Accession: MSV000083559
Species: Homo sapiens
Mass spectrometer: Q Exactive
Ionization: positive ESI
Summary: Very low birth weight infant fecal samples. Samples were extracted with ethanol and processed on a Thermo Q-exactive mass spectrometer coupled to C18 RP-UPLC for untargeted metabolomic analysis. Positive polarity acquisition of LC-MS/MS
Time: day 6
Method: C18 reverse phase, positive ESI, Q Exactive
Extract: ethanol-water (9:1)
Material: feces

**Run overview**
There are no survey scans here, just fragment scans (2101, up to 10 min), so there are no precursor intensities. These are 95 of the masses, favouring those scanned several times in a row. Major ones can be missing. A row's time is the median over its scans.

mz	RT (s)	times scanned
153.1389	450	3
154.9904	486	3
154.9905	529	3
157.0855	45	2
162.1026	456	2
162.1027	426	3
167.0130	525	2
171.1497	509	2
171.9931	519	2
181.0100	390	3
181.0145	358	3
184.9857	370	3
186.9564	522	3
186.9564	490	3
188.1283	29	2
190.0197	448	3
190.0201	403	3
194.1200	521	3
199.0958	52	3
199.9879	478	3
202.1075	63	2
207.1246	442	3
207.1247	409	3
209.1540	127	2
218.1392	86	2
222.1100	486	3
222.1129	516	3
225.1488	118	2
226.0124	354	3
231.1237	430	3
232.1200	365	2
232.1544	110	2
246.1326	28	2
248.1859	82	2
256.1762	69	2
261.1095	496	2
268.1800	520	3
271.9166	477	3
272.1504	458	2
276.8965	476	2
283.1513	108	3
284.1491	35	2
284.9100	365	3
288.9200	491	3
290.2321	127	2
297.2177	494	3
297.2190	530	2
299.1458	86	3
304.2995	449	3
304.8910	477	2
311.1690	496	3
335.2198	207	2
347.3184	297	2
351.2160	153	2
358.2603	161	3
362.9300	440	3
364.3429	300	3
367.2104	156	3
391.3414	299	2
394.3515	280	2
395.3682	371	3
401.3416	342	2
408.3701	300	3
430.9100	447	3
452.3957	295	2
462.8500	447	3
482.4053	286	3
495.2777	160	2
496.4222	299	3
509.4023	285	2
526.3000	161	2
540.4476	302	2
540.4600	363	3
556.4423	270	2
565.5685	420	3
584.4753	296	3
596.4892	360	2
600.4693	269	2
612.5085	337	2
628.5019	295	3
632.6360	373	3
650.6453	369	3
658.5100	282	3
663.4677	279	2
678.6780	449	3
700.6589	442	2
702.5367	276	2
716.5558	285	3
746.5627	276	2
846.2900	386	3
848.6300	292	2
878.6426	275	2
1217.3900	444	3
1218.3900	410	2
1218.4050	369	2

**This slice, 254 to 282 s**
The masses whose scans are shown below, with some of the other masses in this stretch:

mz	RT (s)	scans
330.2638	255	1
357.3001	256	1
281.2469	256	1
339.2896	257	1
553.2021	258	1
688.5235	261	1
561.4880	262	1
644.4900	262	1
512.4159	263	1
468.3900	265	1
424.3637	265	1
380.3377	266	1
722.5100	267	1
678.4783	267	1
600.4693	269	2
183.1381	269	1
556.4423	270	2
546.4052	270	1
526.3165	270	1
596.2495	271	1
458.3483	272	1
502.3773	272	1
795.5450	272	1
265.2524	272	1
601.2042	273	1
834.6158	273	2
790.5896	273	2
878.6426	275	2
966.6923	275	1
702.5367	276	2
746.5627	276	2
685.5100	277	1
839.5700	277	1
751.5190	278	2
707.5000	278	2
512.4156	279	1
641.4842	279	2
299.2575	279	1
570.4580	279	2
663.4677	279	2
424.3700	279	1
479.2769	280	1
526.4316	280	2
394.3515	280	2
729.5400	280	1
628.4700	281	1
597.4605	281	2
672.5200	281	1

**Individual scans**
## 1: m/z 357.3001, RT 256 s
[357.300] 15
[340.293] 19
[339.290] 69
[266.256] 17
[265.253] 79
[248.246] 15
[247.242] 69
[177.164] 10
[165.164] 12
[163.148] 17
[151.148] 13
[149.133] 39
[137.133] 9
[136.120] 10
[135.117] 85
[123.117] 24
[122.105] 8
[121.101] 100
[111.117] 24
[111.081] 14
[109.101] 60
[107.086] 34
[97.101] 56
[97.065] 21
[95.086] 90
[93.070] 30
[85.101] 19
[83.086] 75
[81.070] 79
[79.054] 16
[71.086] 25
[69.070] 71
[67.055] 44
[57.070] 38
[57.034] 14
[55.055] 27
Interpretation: [M+H]+ of MG 18:1, C21H40O4.
Assigned peaks: m/z 357.300 precursor | m/z 339.290 C21H39O3+ (loss of H2O) | m/z 265.253 C18H33O+ (loss of C3H8O3) | m/z 247.242 C18H31+ | m/z 177.164 C13H21+ | m/z 165.164 C12H21+ | m/z 163.148 C12H19+ | m/z 151.148 C11H19+ | m/z 149.133 C11H17+ | m/z 137.133 C10H17+ | m/z 135.117 C10H15+ | m/z 123.117 C9H15+ | m/z 121.101 C9H13+ | m/z 111.117 C8H15+ | m/z 111.081 C7H11O+ | m/z 109.101 C8H13+ | m/z 107.086 C8H11+ | m/z 97.101 C7H13+ | m/z 97.065 C6H9O+ | m/z 95.086 C7H11+ | m/z 93.070 C7H9+ | m/z 85.101 C6H13+ | m/z 83.086 C6H11+ | m/z 81.070 C6H9+ | m/z 79.054 C6H7+ | m/z 71.086 C5H11+ | m/z 69.070 C5H9+ | m/z 67.055 C5H7+ | m/z 57.070 C4H9+ | m/z 57.034 C3H5O+ | m/z 55.055 C4H7+

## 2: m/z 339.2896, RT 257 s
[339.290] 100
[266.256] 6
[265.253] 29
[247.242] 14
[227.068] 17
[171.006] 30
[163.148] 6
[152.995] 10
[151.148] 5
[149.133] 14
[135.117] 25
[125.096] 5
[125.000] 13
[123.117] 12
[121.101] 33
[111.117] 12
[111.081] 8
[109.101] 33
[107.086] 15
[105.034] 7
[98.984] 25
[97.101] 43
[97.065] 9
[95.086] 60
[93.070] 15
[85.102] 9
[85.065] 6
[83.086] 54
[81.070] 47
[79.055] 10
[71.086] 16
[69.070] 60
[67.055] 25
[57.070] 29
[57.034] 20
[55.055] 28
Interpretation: Comes out with scan 1, and the two masses fit one molecule, C21H40O4, as [M+H]+ there and [M+H-H2O]+ here. So this ion is probably C21H39O3+.
Assigned peaks: m/z 339.290 precursor | m/z 265.253 C18H33O+ (loss of C3H6O2) | m/z 247.242 C18H31+ (loss of C3H8O3) | m/z 163.148 C12H19+ | m/z 151.148 C11H19+ | m/z 149.133 C11H17+ | m/z 135.117 C10H15+ | m/z 125.096 C8H13O+ | m/z 123.117 C9H15+ | m/z 121.101 C9H13+ | m/z 111.117 C8H15+ | m/z 111.081 C7H11O+ | m/z 109.101 C8H13+ | m/z 107.086 C8H11+ | m/z 105.034 C7H5O+ | m/z 97.101 C7H13+ | m/z 97.065 C6H9O+ | m/z 95.086 C7H11+ | m/z 93.070 C7H9+ | m/z 85.102 C6H13+ | m/z 85.065 C5H9O+ | m/z 83.086 C6H11+ | m/z 81.070 C6H9+ | m/z 79.055 C6H7+ | m/z 71.086 C5H11+ | m/z 69.070 C5H9+ | m/z 67.055 C5H7+ | m/z 57.070 C4H9+ | m/z 57.034 C3H5O+ | m/z 55.055 C4H7+

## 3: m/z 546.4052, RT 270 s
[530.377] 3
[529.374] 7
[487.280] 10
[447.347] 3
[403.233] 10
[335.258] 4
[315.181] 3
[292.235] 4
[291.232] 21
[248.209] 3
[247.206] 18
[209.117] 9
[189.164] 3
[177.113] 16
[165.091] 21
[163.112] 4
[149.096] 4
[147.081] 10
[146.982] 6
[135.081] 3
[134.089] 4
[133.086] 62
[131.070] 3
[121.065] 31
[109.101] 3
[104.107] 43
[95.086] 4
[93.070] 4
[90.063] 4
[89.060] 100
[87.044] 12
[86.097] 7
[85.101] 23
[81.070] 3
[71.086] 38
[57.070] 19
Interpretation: By mass alone: 104.107 C5H14NO+, 89.060 C4H9O2+, 87.044 C4H7O2+, 86.097 C5H12N+, 85.101 C6H13+, 71.086 C5H11+, 57.070 C4H9+.

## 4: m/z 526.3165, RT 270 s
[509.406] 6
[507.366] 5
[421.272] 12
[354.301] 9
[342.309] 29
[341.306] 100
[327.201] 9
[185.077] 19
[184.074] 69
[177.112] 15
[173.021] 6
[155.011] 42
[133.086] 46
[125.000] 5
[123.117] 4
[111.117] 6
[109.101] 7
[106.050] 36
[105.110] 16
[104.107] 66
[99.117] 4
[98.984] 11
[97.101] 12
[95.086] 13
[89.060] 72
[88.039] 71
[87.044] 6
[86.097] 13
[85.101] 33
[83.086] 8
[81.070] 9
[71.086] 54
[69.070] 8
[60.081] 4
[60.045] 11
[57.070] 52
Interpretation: A weak lead: LPS 18:0, C24H48NO9P, [M+H]+.
Assigned peaks: m/z 421.272 C21H42O6P+ | m/z 354.301 C21H40NO3+ | m/z 341.306 C21H41O3+ | m/z 184.074 C5H15NO4P+ | m/z 177.112 C8H17O4+ | m/z 173.021 C3H10O6P+ | m/z 155.011 C3H8O5P+ | m/z 133.086 C6H13O3+ | m/z 125.000 C2H6O4P+ | m/z 123.117 C9H15+ | m/z 111.117 C8H15+ | m/z 109.101 C8H13+ | m/z 106.050 C3H8NO3+ | m/z 104.107 C5H14NO+ | m/z 99.117 C7H15+ | m/z 98.984 H4O4P+ | m/z 97.101 C7H13+ | m/z 95.086 C7H11+ | m/z 89.060 C4H9O2+ | m/z 88.039 C3H6NO2+ | m/z 87.044 C4H7O2+ | m/z 86.097 C5H12N+ | m/z 85.101 C6H13+ | m/z 83.086 C6H11+ | m/z 81.070 C6H9+ | m/z 71.086 C5H11+ | m/z 69.070 C5H9+ | m/z 60.081 C3H10N+ | m/z 60.045 C2H6NO+ | m/z 57.070 C4H9+

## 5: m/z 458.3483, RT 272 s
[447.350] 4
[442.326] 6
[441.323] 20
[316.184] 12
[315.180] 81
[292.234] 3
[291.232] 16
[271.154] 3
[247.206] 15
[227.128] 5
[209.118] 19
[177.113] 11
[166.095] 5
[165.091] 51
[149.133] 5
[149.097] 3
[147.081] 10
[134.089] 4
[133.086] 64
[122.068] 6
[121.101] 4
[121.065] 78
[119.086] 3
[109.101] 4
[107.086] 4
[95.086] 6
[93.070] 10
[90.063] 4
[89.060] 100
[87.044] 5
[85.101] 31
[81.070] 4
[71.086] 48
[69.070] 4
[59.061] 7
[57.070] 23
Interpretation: C25H48NO6+; most likely C25H44O6 as [M+NH4]+. No structure assigned.
Assigned peaks: m/z 441.323 C25H45O6+ (loss of NH3) | m/z 315.180 C16H27O6+ | m/z 247.206 C17H27O+ | m/z 227.128 C12H19O4+ | m/z 209.118 C12H17O3+ | m/z 165.091 C10H13O2+ | m/z 149.133 C11H17+ | m/z 147.081 C10H11O+ | m/z 121.101 C9H13+ | m/z 121.065 C8H9O+ | m/z 109.101 C8H13+ | m/z 95.086 C7H11+ | m/z 93.070 C7H9+ | m/z 87.044 C4H7O2+ | m/z 85.101 C6H13+ | m/z 71.086 C5H11+ | m/z 69.070 C5H9+ | m/z 57.070 C4H9+
Possible structures for C25H44O6 [M+NH4]+ (probability): CCCCCCC(C)(C)c1ccc(OCCOCCOCCOCCOCCO)cc1 (0.28) | CCCCCCCCCc1ccc(OCCOCCOCCOCCOCCO)cc1 (0.14) | none of these (0.58)

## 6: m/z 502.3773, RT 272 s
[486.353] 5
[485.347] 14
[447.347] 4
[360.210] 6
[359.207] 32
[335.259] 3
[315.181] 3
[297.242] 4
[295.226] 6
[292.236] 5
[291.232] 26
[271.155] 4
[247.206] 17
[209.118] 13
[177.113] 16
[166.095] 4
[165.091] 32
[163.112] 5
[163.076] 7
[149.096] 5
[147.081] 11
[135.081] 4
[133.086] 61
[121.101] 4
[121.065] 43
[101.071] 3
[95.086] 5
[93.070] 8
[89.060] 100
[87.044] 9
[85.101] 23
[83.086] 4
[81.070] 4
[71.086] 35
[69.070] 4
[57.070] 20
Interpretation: C27H52NO7+; most likely C27H48O7 as [M+NH4]+. No structure assigned.
Assigned peaks: m/z 485.347 C27H49O7+ (loss of NH3) | m/z 359.207 C18H31O7+ | m/z 295.226 C18H31O3+ | m/z 271.155 C14H23O5+ | m/z 247.206 C17H27O+ | m/z 209.118 C12H17O3+ | m/z 165.091 C10H13O2+ | m/z 163.112 C11H15O+ | m/z 163.076 C10H11O2+ | m/z 149.096 C10H13O+ | m/z 147.081 C10H11O+ | m/z 135.081 C9H11O+ | m/z 121.065 C8H9O+ | m/z 95.086 C7H11+ | m/z 93.070 C7H9+ | m/z 87.044 C4H7O2+ | m/z 85.101 C6H13+ | m/z 81.070 C6H9+ | m/z 71.086 C5H11+ | m/z 57.070 C4H9+
Possible structures for C27H48O7 [M+NH4]+ (probability): CCCCCCC(C)(C)c1ccc(OCCOCCOCCOCCOCCOCCO)cc1 (0.21) | CCCCCCCCCc1ccc(OCCOCCOCCOCCOCCOCCO)cc1 (0.14) | none of these (0.65)

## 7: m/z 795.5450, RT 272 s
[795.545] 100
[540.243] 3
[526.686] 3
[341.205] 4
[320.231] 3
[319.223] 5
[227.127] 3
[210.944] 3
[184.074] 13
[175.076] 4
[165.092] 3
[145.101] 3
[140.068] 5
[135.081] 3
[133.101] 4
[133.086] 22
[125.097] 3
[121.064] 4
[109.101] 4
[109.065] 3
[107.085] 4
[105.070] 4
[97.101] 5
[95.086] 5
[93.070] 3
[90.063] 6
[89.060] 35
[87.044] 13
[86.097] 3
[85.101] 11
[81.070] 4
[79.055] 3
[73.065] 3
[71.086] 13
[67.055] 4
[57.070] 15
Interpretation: By mass alone: 165.092 C10H13O2+, 145.101 C11H13+, 133.101 C10H13+, 109.101 C8H13+, 109.065 C7H9O+, 107.085 C8H11+, 105.070 C8H9+, 97.101 C7H13+, 95.086 C7H11+, 93.070 C7H9+, 89.060 C4H9O2+, 87.044 C4H7O2+, 86.097 C5H12N+, 85.101 C6H13+, 81.070 C6H9+, 79.055 C6H7+, 73.065 C4H9O+, 71.086 C5H11+, 67.055 C5H7+, 57.070 C4H9+.

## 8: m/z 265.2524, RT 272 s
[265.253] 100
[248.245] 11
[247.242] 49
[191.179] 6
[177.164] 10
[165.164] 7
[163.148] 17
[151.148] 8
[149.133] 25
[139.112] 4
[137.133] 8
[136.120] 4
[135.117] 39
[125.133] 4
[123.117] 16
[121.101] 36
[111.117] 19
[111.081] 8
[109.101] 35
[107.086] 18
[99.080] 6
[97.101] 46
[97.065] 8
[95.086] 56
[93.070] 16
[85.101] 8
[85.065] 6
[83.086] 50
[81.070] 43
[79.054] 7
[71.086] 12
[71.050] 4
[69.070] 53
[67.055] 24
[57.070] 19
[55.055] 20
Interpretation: The ion is C18H33O+.
Assigned peaks: m/z 265.253 precursor | m/z 247.242 C18H31+ (loss of H2O) | m/z 191.179 C14H23+ (loss of C4H10O) | m/z 177.164 C13H21+ (loss of C5H12O) | m/z 165.164 C12H21+ | m/z 163.148 C12H19+ | m/z 151.148 C11H19+ | m/z 149.133 C11H17+ | m/z 139.112 C9H15O+ | m/z 137.133 C10H17+ | m/z 135.117 C10H15+ | m/z 125.133 C9H17+ | m/z 123.117 C9H15+ | m/z 121.101 C9H13+ | m/z 111.117 C8H15+ | m/z 111.081 C7H11O+ | m/z 109.101 C8H13+ | m/z 107.086 C8H11+ | m/z 99.080 C6H11O+ | m/z 97.101 C7H13+ | m/z 97.065 C6H9O+ | m/z 95.086 C7H11+ | m/z 93.070 C7H9+ | m/z 85.101 C6H13+ | m/z 85.065 C5H9O+ | m/z 83.086 C6H11+ | m/z 81.070 C6H9+ | m/z 79.054 C6H7+ | m/z 71.086 C5H11+ | m/z 71.050 C4H7O+ | m/z 69.070 C5H9+ | m/z 67.055 C5H7+ | m/z 57.070 C4H9+ | m/z 55.055 C4H7+

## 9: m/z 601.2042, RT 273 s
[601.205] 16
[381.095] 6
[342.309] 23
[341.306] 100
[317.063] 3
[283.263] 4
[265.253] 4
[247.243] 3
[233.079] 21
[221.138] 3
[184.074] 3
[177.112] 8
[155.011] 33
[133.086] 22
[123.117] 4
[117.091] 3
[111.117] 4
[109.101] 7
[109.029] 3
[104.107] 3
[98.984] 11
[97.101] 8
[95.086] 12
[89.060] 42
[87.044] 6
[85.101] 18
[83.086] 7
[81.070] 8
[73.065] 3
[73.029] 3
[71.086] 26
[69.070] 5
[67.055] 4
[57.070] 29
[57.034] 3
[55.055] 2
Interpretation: C32H34NaO10+; most likely C32H34O10 as [M+Na]+. No structure assigned. This ion alone may not settle the call.
Assigned peaks: m/z 601.205 precursor | m/z 381.095 C19H18NaO7+ | m/z 233.079 C11H14NaO4+ | m/z 177.112 C8H17O4+ | m/z 133.086 C6H13O3+ | m/z 109.101 C8H13+ | m/z 97.101 C7H13+ | m/z 95.086 C7H11+ | m/z 89.060 C4H9O2+ | m/z 87.044 C4H7O2+ | m/z 85.101 C6H13+ | m/z 83.086 C6H11+ | m/z 81.070 C6H9+ | m/z 71.086 C5H11+ | m/z 69.070 C5H9+ | m/z 57.070 C4H9+

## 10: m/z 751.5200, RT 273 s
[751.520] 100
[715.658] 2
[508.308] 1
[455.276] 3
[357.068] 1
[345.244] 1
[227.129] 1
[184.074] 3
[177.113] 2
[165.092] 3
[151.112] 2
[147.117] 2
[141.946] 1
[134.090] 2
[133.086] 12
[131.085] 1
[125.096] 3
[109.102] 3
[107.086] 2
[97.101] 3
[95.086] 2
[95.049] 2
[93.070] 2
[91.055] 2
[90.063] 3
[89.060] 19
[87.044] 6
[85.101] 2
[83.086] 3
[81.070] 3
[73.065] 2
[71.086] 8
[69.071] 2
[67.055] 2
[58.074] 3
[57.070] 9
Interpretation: By mass alone: 147.117 C11H15+, 131.085 C10H11+, 109.102 C8H13+, 107.086 C8H11+, 97.101 C7H13+, 95.086 C7H11+, 93.070 C7H9+, 91.055 C7H7+, 89.060 C4H9O2+, 87.044 C4H7O2+, 85.101 C6H13+, 83.086 C6H11+, 81.070 C6H9+, 73.065 C4H9O+, 71.086 C5H11+, 69.071 C5H9+, 67.055 C5H7+, 57.070 C4H9+. Tentative formulas, best first: C39H75O13+, score 0.25.

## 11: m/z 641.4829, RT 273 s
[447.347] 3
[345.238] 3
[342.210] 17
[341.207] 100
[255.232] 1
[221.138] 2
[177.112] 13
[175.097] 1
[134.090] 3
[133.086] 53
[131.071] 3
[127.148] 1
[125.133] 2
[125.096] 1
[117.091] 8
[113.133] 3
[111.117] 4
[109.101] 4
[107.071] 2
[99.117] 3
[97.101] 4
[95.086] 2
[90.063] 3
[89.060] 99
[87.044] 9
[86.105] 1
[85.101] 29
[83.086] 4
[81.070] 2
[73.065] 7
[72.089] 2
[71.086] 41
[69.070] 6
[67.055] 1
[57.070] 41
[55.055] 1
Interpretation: Tentative composition C33H69O11+. This ion alone may not settle the call.
Assigned peaks: m/z 177.112 C8H17O4+ | m/z 133.086 C6H13O3+ | m/z 117.091 C6H13O2+ | m/z 109.101 C8H13+ | m/z 89.060 C4H9O2+ | m/z 87.044 C4H7O2+ | m/z 85.101 C6H13+ | m/z 73.065 C4H9O+ | m/z 71.086 C5H11+ | m/z 69.070 C5H9+ | m/z 57.070 C4H9+

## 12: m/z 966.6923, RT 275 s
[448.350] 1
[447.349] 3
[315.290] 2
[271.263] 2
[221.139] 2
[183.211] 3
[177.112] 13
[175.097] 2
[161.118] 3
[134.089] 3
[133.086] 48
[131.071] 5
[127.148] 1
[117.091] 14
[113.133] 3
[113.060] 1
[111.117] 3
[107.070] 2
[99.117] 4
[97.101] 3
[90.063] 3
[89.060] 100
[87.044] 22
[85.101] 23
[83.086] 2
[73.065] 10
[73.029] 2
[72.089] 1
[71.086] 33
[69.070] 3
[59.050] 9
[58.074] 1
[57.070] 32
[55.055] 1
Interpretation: Tentatively CCCCCCCCCCCCCOCCOCCOCCOCCOCCOCCOCCOCCOCCOCCOCCOCCOCCOCCOCCOCCOCCO or a related isomer (C47H96O18, [M+NH4]+).
Assigned peaks: m/z 177.112 C8H17O4+ | m/z 133.086 C6H13O3+ | m/z 131.071 C6H11O3+ | m/z 117.091 C6H13O2+ | m/z 89.060 C4H9O2+ | m/z 87.044 C4H7O2+ | m/z 85.101 C6H13+ | m/z 73.065 C4H9O+ | m/z 71.086 C5H11+ | m/z 59.050 C3H7O+ | m/z 57.070 C4H9+
Possible structures for C47H96O18 [M+NH4]+ (probability): CCCCCCCCCCCCCOCCOCCOCCOCCOCCOCCOCCOCCOCCOCCOCCOCCOCCOCCOCCOCCOCCO (0.28) | CC(C)CCCCCCCCCCOCCOCCOCCOCCOCCOCCOCCOCCOCCOCCOCCOCCOCCOCCOCCOCCOCCO (0.15) | none of these (0.57)

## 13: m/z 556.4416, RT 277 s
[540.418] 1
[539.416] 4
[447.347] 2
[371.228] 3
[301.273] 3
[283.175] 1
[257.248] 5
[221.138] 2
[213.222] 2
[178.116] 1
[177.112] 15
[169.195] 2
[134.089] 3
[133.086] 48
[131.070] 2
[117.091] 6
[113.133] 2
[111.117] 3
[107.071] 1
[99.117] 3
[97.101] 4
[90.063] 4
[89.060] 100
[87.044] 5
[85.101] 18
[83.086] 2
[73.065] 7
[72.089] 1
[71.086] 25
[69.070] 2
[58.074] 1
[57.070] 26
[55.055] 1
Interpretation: Likely Octaethylene glycol monododecyl ether, CCCCCCCCCCCCOCCOCCOCCOCCOCCOCCOCCOCCO or a close isomer (C28H58O9, [M+NH4]+). Likely class: Organooxygen compounds.
Assigned peaks: m/z 257.248 C16H33O2+ | m/z 177.112 C8H17O4+ | m/z 133.086 C6H13O3+ | m/z 117.091 C6H13O2+ | m/z 89.060 C4H9O2+ | m/z 87.044 C4H7O2+ | m/z 85.101 C6H13+ | m/z 73.065 C4H9O+ | m/z 71.086 C5H11+ | m/z 57.070 C4H9+

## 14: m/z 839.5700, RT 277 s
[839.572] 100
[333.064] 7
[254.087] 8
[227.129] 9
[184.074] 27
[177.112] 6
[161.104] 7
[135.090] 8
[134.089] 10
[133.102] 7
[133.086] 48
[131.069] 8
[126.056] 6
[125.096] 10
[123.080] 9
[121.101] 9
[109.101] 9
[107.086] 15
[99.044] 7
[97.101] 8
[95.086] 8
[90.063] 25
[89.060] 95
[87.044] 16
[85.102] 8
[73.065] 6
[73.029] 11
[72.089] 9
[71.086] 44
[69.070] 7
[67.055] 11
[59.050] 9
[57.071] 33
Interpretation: C41H84NaO15+; most likely C41H84O15 as [M+Na]+. No structure assigned. This ion alone may not settle the call.
Assigned peaks: m/z 839.572 precursor | m/z 227.129 C12H19O4+ | m/z 177.112 C8H17O4+ | m/z 133.102 C10H13+ | m/z 133.086 C6H13O3+ | m/z 125.096 C8H13O+ | m/z 123.080 C8H11O+ | m/z 121.101 C9H13+ | m/z 109.101 C8H13+ | m/z 107.086 C8H11+ | m/z 99.044 C5H7O2+ | m/z 97.101 C7H13+ | m/z 95.086 C7H11+ | m/z 89.060 C4H9O2+ | m/z 87.044 C4H7O2+ | m/z 85.102 C6H13+ | m/z 73.065 C4H9O+ | m/z 73.029 C3H5O2+ | m/z 71.086 C5H11+ | m/z 69.070 C5H9+ | m/z 67.055 C5H7+ | m/z 59.050 C3H7O+ | m/z 57.071 C4H9+

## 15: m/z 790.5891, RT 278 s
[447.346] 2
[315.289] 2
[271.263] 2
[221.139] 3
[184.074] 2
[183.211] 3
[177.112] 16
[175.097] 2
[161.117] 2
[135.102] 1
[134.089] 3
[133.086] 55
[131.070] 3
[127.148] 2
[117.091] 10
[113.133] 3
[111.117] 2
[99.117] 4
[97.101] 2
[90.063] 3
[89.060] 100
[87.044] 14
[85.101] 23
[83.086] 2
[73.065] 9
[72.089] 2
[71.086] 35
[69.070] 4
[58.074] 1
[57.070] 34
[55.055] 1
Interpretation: C39H84NO14+; most likely C39H80O14 as [M+NH4]+. No structure assigned. Likely class: Organooxygen compounds.
Assigned peaks: m/z 177.112 C8H17O4+ | m/z 133.086 C6H13O3+ | m/z 117.091 C6H13O2+ | m/z 99.117 C7H15+ | m/z 89.060 C4H9O2+ | m/z 87.044 C4H7O2+ | m/z 85.101 C6H13+ | m/z 73.065 C4H9O+ | m/z 71.086 C5H11+ | m/z 57.070 C4H9+
Possible structures for C39H80O14 [M+NH4]+ (probability): CCCCCCCCCCCCCOCCOCCOCCOCCOCCOCCOCCOCCOCCOCCOCCOCCOCCO (0.26) | CC(C)CCCCCCCCCCOCCOCCOCCOCCOCCOCCOCCOCCOCCOCCOCCOCCOCCO (0.05) | none of these (0.69)

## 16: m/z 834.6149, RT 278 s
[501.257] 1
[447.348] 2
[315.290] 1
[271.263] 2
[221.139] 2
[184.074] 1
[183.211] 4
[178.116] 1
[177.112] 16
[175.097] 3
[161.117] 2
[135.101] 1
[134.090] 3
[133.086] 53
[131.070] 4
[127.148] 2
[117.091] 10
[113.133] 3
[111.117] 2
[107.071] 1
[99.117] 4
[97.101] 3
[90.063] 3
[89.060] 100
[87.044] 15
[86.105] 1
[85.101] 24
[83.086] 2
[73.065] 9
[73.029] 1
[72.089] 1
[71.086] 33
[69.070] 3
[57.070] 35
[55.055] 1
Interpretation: Comes out with scan 14, and together they fit one molecule, C41H84O15, as [M+Na]+ there and [M+NH4]+ here. The ion is then C41H88NO15+.
Assigned peaks: m/z 177.112 C8H17O4+ | m/z 133.086 C6H13O3+ | m/z 131.070 C6H11O3+ | m/z 117.091 C6H13O2+ | m/z 89.060 C4H9O2+ | m/z 87.044 C4H7O2+ | m/z 85.101 C6H13+ | m/z 73.065 C4H9O+ | m/z 71.086 C5H11+ | m/z 57.070 C4H9+
Possible structures for C41H84O15 [M+NH4]+ (probability): CCCCCCCCCCCCCOCCOCCOCCOCCOCCOCCOCCOCCOCCOCCOCCOCCOCCOCCO (0.28) | CC(C)CCCCCCCCCCOCCOCCOCCOCCOCCOCCOCCOCCOCCOCCOCCOCCOCCOCCO (0.06) | none of these (0.66)

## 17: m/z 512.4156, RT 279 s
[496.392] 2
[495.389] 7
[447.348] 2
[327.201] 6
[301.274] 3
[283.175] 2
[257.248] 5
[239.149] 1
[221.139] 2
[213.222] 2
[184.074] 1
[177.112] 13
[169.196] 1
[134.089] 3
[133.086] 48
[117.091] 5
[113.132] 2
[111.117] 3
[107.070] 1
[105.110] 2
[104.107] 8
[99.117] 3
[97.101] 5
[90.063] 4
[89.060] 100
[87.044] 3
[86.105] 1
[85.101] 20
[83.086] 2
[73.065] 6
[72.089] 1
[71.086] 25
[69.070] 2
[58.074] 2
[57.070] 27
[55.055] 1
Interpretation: The ion is C26H58NO8+.
Assigned peaks: m/z 495.389 C26H55O8+ (loss of NH3) | m/z 327.201 C14H31O8+ | m/z 257.248 C16H33O2+ | m/z 177.112 C8H17O4+ | m/z 133.086 C6H13O3+ | m/z 117.091 C6H13O2+ | m/z 97.101 C7H13+ | m/z 89.060 C4H9O2+ | m/z 85.101 C6H13+ | m/z 73.065 C4H9O+ | m/z 71.086 C5H11+ | m/z 57.070 C4H9+

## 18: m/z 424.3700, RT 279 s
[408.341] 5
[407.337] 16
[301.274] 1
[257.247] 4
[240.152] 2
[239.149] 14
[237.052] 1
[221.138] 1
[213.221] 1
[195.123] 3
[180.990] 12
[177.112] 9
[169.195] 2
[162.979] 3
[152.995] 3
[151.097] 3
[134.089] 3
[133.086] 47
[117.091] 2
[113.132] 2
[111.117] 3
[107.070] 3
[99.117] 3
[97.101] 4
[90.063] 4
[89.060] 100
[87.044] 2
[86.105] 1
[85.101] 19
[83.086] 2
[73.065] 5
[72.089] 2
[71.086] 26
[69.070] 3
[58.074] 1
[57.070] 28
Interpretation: By mass alone: 89.060 C4H9O2+, 85.101 C6H13+, 71.086 C5H11+, 57.070 C4H9+.

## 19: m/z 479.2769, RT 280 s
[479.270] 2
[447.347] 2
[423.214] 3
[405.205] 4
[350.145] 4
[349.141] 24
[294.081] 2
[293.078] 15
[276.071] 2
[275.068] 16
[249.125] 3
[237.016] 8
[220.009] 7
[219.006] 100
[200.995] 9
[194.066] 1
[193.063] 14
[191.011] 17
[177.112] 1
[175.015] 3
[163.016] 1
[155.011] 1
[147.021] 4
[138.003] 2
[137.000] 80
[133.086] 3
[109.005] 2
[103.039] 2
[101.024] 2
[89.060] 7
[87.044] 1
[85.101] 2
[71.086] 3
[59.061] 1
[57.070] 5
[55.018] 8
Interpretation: Tentative formulas, best first: C23H44O8P+, score 0.52. The first would be C23H43O8P as [M+H]+. Assuming C23H44O8P+: assigned ions: 405.205 C19H34O7P+, 349.141 C15H26O7P+, 293.078 C11H18O7P+, 237.016 C7H10O7P+, 219.006 C7H8O6P+, 200.995 C7H6O5P+, 193.063 C7H14O4P+, 191.011 C6H8O5P+, 137.000 C3H6O4P+, 89.060 C4H9O2+, 57.070 C4H9+, 55.018 C3H3O+.

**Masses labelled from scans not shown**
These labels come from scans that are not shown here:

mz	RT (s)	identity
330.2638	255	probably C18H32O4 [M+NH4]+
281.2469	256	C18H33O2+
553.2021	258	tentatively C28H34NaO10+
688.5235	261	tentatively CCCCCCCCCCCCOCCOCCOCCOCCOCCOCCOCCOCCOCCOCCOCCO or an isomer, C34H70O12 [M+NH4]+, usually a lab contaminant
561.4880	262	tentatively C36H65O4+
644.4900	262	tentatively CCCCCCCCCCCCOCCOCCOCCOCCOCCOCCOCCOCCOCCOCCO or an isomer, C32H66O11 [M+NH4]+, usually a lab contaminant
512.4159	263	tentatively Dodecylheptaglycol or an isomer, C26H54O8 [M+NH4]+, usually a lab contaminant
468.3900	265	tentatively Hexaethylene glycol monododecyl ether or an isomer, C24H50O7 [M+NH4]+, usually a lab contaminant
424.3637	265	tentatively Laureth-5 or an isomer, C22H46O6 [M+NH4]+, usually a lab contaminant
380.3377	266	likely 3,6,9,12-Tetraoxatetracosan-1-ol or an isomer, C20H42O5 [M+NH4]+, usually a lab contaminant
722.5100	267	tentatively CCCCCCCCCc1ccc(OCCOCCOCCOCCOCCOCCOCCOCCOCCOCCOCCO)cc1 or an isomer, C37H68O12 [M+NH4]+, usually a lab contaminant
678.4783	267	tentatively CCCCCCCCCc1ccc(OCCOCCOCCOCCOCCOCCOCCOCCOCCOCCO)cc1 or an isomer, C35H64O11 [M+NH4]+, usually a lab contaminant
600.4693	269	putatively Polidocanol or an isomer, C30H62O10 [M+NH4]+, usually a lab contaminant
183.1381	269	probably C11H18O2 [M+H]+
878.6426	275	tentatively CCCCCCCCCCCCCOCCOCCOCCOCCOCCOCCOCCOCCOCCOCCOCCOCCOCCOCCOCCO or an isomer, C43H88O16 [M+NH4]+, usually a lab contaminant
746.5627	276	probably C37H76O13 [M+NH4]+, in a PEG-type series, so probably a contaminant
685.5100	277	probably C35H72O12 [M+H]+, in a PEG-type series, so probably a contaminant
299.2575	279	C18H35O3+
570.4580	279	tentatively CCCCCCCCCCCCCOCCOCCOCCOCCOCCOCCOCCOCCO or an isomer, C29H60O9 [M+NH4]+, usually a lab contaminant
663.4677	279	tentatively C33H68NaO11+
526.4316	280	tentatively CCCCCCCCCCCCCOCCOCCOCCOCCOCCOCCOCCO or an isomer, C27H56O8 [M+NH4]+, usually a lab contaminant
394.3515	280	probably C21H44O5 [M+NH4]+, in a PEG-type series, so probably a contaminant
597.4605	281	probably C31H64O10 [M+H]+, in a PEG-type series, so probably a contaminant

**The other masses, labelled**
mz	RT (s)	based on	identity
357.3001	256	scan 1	MG 18:1, C21H40O4 [M+H]+
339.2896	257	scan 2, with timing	probably [M+H-H2O]+ of the molecule that gives 357.3001 (MG 18:1)
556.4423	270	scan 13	likely Octaethylene glycol monododecyl ether or an isomer, C28H58O9 [M+NH4]+, usually a lab contaminant
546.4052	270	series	likely a PEG-type polymer or detergent, in a series with steps of C2H4O
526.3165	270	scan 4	tentatively LPS 18:0, C24H48NO9P [M+H]+
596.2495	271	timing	probably [M+NH4]+ of the molecule that gives 601.2042 (C32H34O10)
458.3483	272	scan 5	probably C25H44O6 [M+NH4]+, in a PEG-type series, so probably a contaminant
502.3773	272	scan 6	probably C27H48O7 [M+NH4]+, in a PEG-type series, so probably a contaminant
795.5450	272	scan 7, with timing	probably [M+Na]+ of the molecule that gives 790.5896 (C39H80O14), in a PEG-type series, so probably a contaminant
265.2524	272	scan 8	C18H33O+
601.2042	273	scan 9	probably C32H34O10 [M+Na]+
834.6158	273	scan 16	probably C41H84O15 [M+NH4]+, in a PEG-type series, so probably a contaminant
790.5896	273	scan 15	probably C39H80O14 [M+NH4]+, in a PEG-type series, so probably a contaminant
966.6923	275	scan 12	tentatively CCCCCCCCCCCCCOCCOCCOCCOCCOCCOCCOCCOCCOCCOCCOCCOCCOCCOCCOCCOCCOCCO or an isomer, C47H96O18 [M+NH4]+, usually a lab contaminant
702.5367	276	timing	probably [M+NH4]+ of the molecule that gives 685.5100 (C35H72O12), in a PEG-type series, so probably a contaminant
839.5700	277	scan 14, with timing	probably [M+Na]+ of the molecule that gives 834.6158 (C41H84O15), in a PEG-type series, so probably a contaminant
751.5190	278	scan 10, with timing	probably [M+Na]+ of the molecule that gives 746.5627 (C37H76O13), in a PEG-type series, so probably a contaminant
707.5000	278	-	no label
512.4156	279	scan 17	C26H58NO8+, in a PEG-type series, so probably a contaminant
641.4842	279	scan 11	tentatively C33H69O11+, in a PEG-type series, so probably a contaminant
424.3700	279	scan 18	no label
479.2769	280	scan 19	no label
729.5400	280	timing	probably [M+H]+ of the molecule that gives 746.5627 (C37H76O13), in a PEG-type series, so probably a contaminant
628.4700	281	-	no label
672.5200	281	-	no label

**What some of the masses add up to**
- At 256 s, 2 masses probably come from one molecule, MG 18:1 (C21H40O4): 357.3001 [M+H]+ and 339.2896 [M+H-H2O]+.
- At 273 s, 2 masses probably come from one molecule, C32H34O10: 601.2042 [M+Na]+ and 596.2495 [M+NH4]+.
- At 273 s, 2 masses probably come from one molecule, C41H84O15, in a PEG-type series, so probably a contaminant: 834.6158 [M+NH4]+ and 839.5700 [M+Na]+.
- At 273 s, 2 masses probably come from one molecule, C39H80O14, in a PEG-type series, so probably a contaminant: 790.5896 [M+NH4]+ and 795.5450 [M+Na]+.
- At 276 s, 3 masses probably come from one molecule, C37H76O13, in a PEG-type series, so probably a contaminant: 746.5627 [M+NH4]+, 729.5400 [M+H]+ and 751.5190 [M+Na]+.
- At 277 s, 2 masses probably come from one molecule, C35H72O12, in a PEG-type series, so probably a contaminant: 685.5100 [M+H]+ and 702.5367 [M+NH4]+.